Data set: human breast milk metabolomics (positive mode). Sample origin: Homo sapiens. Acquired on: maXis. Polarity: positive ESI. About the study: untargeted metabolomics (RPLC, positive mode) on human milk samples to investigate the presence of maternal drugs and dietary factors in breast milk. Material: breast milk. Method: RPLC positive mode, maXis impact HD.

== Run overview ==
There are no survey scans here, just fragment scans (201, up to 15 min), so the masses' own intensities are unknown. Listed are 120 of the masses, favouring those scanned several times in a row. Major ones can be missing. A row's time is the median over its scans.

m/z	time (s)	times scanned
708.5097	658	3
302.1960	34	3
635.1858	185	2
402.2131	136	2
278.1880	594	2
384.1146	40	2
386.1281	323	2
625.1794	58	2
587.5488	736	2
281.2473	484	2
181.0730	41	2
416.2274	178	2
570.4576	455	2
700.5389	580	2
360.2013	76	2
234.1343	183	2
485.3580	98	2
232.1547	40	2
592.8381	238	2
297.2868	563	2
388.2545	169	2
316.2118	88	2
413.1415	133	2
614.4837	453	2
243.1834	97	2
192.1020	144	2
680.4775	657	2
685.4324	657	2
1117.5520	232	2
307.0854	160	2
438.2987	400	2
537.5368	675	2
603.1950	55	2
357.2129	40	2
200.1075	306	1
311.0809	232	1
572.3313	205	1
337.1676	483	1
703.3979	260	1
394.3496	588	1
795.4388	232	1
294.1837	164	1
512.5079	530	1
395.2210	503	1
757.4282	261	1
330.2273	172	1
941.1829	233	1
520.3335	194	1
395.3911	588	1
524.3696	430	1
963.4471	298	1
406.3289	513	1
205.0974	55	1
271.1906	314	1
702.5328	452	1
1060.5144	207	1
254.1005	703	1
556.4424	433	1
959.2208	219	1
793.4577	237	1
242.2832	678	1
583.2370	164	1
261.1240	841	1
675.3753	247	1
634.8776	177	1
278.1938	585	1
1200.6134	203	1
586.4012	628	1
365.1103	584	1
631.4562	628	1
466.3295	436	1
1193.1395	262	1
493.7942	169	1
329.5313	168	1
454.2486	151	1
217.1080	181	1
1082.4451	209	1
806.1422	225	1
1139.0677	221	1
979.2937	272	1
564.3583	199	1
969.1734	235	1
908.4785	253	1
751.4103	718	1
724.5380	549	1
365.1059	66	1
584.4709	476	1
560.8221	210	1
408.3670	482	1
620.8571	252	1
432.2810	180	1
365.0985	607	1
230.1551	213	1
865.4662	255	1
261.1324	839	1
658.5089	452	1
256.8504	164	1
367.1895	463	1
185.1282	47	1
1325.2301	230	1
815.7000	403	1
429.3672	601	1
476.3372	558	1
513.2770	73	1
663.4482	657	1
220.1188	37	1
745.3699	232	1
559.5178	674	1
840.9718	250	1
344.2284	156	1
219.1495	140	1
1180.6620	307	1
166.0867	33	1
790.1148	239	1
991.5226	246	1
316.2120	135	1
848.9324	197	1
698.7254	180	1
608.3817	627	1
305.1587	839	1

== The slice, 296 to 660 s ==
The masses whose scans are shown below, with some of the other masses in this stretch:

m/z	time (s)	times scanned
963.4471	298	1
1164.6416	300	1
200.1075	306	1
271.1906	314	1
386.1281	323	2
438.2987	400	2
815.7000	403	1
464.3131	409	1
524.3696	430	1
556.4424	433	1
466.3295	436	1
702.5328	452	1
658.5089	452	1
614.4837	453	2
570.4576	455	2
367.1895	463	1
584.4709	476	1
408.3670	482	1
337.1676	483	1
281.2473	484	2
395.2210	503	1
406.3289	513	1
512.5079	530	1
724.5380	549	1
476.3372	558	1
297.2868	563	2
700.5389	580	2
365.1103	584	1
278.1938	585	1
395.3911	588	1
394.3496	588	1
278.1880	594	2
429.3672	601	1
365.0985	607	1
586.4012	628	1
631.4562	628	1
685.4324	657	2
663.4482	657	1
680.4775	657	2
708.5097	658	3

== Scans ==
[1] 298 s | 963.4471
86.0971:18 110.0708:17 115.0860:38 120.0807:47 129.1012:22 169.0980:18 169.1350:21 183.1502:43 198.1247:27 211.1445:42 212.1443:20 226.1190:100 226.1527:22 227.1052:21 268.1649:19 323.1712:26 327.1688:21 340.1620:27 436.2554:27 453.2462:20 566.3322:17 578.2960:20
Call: Fragments with one fitting formula: 115.0860 C5H11N2O+, 86.0971 C5H12N+. Often a marker: 86.0971 (leucine or isoleucine immonium); isomers are possible.

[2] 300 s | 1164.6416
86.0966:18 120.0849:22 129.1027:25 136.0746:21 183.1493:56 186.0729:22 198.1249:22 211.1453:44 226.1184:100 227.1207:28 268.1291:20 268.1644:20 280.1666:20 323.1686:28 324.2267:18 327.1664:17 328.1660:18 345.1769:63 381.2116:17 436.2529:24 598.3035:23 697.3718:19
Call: Fragments with one fitting formula: 86.0966 C5H12N+. Often a marker: 86.0966 (leucine or isoleucine immonium); isomers are possible.

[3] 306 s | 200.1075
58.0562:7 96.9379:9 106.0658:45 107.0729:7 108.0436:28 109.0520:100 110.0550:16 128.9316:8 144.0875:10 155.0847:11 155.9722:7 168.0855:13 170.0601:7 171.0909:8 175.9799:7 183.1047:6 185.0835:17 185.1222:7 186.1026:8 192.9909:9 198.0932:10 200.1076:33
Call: Ion C13H14NO+, likely [M+H]+ of C13H13NO; structure open. Likely class: Benzene and substituted derivatives.
Assigned peaks:
- 200.1076 C13H14NO+ precursor
- 170.0601 C11H8NO+
- 155.0847 C12H11+
- 108.0436 C6H6NO+
- 106.0658 C7H8N+

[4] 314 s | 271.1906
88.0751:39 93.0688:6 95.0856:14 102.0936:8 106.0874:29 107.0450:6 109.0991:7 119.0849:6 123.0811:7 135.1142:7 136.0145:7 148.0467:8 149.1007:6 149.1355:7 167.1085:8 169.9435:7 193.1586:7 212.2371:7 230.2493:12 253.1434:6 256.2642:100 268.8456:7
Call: Fragments with one fitting formula: 106.0874 C4H12NO2+.

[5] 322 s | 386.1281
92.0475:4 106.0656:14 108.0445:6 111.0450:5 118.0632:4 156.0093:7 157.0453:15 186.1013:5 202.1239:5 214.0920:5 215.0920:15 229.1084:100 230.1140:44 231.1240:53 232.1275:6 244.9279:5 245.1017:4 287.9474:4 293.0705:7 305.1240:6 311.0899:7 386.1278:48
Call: Ion C18H20N5O3S+, likely [M+H]+ of C18H19N5O3S; structure open.
Candidates for C18H19N5O3S [M+H]+, with the chance of each:
- 0.10 COc1cc(NS(=O)(=O)c2ccc(N)cc2)nc(N(C)c2ccccc2)n1 (in silico)
- 0.90 something else
Assigned peaks:
- 386.1278 C18H20N5O3S+ precursor
- 231.1240 C12H15N4O+
- 229.1084 C12H13N4O+
- 215.0920 C11H11N4O+
- 202.1239 C13H16NO+
- 186.1013 C11H12N3+
- 111.0450 C6H7O2+
- 108.0445 C6H6NO+
- 106.0656 C7H8N+

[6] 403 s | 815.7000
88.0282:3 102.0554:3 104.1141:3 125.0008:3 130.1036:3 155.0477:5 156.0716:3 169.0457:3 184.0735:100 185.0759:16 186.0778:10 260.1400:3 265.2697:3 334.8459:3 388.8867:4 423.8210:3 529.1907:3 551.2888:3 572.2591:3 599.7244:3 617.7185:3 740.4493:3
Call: SM 42:1;O2, C47H95N2O6P, [M+H]+; sphingomyelin by its class-specific fragments.
Assigned peaks:
- 184.0735 C5H15NO4P+
- 155.0477 C4H12O4P+

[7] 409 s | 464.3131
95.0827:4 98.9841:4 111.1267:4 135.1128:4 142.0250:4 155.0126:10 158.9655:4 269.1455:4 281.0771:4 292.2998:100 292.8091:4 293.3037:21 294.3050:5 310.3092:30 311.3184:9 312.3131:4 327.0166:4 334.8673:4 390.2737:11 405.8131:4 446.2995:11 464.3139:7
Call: Ion C23H47NO6P+, likely [M+H]+ of C23H46NO6P; structure open. Likely class: Glycerophospholipids.
Candidates for C23H46NO6P [M+H]+, with the chance of each:
- 0.14 CCCCCC=CCC=CCCCCCCCCNCCOP(=O)(O)OCC(O)CO (in silico)
- 0.86 something else
Assigned peaks:
- 464.3139 C23H47NO6P+ precursor
- 446.2995 C23H45NO5P+
- 390.2737 C20H41NO4P+
- 310.3092 C20H40NO+
- 292.2998 C20H38N+
- 142.0250 C2H9NO4P+
- 98.9841 H4O4P+

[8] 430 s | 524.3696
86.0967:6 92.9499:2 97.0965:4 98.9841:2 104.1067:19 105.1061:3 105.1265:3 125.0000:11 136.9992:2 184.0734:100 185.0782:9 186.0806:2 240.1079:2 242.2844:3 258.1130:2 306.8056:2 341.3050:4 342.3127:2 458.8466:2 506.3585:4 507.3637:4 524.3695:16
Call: LPC 18:0, C26H54NO7P, [M+H]+; lysophosphatidylcholine by its class-specific fragments.
Assigned peaks:
- 524.3695 C26H55NO7P+ precursor
- 506.3585 C26H53NO6P+
- 184.0734 C5H15NO4P+
- 125.0000 C2H6O4P+
- 104.1067 C5H14NO+
- 86.0967 C5H12N+

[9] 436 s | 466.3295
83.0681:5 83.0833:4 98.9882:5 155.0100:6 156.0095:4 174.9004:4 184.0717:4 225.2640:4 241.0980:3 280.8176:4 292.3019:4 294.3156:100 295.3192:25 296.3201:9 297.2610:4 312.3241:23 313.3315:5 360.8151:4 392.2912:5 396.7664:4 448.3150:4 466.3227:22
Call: Ion C23H49NO6P+, likely [M+H]+ of C23H48NO6P; structure open. Likely class: Glycerophospholipids.
Candidates for C23H48NO6P [M+H]+, with the chance of each:
- 0.09 CCCCCCCCC=CCCCCCCCCNCCOP(=O)(O)OCC(O)CO (in silico)
- 0.91 something else
Assigned peaks:
- 392.2912 C20H43NO4P+
- 312.3241 C20H42NO+
- 294.3156 C20H40N+
- 292.3019 C20H38N+
- 155.0100 C3H8O5P+

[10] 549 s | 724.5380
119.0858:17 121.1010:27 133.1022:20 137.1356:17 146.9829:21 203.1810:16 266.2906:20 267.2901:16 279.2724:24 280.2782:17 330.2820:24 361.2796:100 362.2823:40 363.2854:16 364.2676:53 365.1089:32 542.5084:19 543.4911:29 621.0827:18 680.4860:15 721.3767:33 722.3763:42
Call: Fragments with one fitting formula: 133.1022 C10H13+.

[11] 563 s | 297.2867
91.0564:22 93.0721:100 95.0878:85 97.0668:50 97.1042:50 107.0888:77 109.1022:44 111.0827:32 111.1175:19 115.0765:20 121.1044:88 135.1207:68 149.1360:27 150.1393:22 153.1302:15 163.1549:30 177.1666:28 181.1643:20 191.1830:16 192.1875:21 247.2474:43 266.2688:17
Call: Unassigned.

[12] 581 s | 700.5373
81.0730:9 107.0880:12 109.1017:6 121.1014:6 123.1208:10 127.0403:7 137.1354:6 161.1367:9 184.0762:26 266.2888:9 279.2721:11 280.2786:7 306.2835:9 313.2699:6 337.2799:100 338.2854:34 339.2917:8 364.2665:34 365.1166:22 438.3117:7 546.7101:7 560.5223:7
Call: Fragments with one fitting formula: 109.1017 C8H13+.

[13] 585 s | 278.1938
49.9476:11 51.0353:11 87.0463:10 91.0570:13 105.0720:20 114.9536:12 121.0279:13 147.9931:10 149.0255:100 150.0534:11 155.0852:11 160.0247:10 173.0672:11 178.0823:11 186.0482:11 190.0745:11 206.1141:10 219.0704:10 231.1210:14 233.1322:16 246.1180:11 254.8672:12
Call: The ion is C20H24N+. This scan alone may not settle the call. Some main peaks are unassigned, so the spectrum may be mixed.

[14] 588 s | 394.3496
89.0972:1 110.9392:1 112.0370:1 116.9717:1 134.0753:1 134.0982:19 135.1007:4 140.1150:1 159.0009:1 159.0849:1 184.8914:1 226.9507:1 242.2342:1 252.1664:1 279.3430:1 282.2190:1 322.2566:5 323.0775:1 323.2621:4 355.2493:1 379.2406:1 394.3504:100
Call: Tentatively DODPA, CC(C)(C)CC(C)(C)c1ccc(Nc2ccc(C(C)(C)CC(C)(C)C)cc2)cc1 or a related isomer (C28H43N, [M+H]+). This scan alone may not settle the call.
Candidates for C28H43N [M+H]+, with the chance of each:
- 0.47 DODPA, CC(C)(C)CC(C)(C)c1ccc(Nc2ccc(C(C)(C)CC(C)(C)C)cc2)cc1
- 0.06 CCC(C)CC(C)(C)c1ccc(Nc2ccc(C(C)(C)CC(C)(C)C)cc2)cc1
- 0.47 something else
Assigned peaks:
- 394.3504 C28H44N+ precursor
- 322.2566 C23H32N+
- 134.0982 C9H12N+

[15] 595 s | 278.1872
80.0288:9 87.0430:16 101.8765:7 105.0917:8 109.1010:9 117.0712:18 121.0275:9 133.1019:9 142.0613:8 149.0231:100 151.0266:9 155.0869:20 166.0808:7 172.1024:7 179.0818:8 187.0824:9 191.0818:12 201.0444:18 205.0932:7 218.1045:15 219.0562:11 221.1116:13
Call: Tentative formulas, best first: C15H24N3O2+, score 0.12. Fragments with one fitting formula: 133.1019 C10H13+, 105.0917 C5H13O2+, 87.0430 C4H7O2+.

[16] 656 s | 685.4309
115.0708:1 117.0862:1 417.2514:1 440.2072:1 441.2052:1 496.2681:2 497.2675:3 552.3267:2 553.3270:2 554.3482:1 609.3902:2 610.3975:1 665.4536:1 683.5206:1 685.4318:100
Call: Tentative composition C42H63NaO4P+. Another ion of the same compound would help confirm this.

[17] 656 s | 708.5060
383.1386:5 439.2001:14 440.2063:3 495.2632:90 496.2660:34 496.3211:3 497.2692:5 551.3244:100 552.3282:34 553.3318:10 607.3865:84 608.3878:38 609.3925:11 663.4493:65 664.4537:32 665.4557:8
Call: Tentative formulas, best first: C40H70NO9+, score 0.36. Neutral losses: C2H7N to 663.4493.

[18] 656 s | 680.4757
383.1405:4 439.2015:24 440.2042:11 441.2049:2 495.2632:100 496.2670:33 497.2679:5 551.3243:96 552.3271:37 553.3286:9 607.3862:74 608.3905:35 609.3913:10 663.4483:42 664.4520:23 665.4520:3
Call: Tentative composition C42H67NO4P+.
Assigned peaks:
- 664.4520 C41H63NO4P+
- 663.4483 C42H64O4P+
- 607.3862 C38H56O4P+
- 551.3243 C34H48O4P+
- 495.2632 C30H40O4P+
- 439.2015 C26H32O4P+

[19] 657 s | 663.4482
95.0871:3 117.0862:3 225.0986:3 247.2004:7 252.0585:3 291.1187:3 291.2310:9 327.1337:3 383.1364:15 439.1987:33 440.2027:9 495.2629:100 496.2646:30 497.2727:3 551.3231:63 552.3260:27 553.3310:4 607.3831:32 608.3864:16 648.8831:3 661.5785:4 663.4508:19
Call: Tentative composition C42H64O4P+. This scan alone may not settle the call.

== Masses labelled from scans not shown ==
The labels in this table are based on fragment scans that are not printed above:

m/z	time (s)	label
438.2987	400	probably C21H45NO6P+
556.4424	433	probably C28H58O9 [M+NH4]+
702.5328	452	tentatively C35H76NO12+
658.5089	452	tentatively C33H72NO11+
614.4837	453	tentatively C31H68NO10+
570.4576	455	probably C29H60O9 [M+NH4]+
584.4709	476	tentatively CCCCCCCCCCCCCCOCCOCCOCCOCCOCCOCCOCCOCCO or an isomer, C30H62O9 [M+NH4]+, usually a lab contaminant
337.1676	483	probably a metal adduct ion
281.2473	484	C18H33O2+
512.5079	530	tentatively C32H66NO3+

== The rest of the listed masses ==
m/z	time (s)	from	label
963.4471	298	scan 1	no label
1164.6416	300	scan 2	no label
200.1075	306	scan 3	probably C13H13NO [M+H]+
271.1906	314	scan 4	no label
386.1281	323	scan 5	probably C18H19N5O3S [M+H]+
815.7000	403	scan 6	SM 42:1;O2, C47H95N2O6P [M+H]+
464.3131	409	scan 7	probably C23H46NO6P [M+H]+
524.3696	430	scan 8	LPC 18:0, C26H54NO7P [M+H]+
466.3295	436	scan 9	probably C23H48NO6P [M+H]+
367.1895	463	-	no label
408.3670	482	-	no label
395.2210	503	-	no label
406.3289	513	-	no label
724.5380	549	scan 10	no label
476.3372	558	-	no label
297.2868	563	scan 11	no label
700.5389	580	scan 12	no label
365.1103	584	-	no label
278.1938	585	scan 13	probably C20H24N+ (the spectrum may be mixed)
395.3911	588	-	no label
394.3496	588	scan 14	tentatively DODPA or an isomer, C28H43N [M+H]+, usually a lab contaminant
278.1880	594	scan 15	no label
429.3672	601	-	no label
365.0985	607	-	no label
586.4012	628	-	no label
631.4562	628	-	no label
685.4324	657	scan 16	tentatively C42H63NaO4P+
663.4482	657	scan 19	tentatively C42H64O4P+
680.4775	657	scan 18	tentatively C42H67NO4P+
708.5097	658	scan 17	no label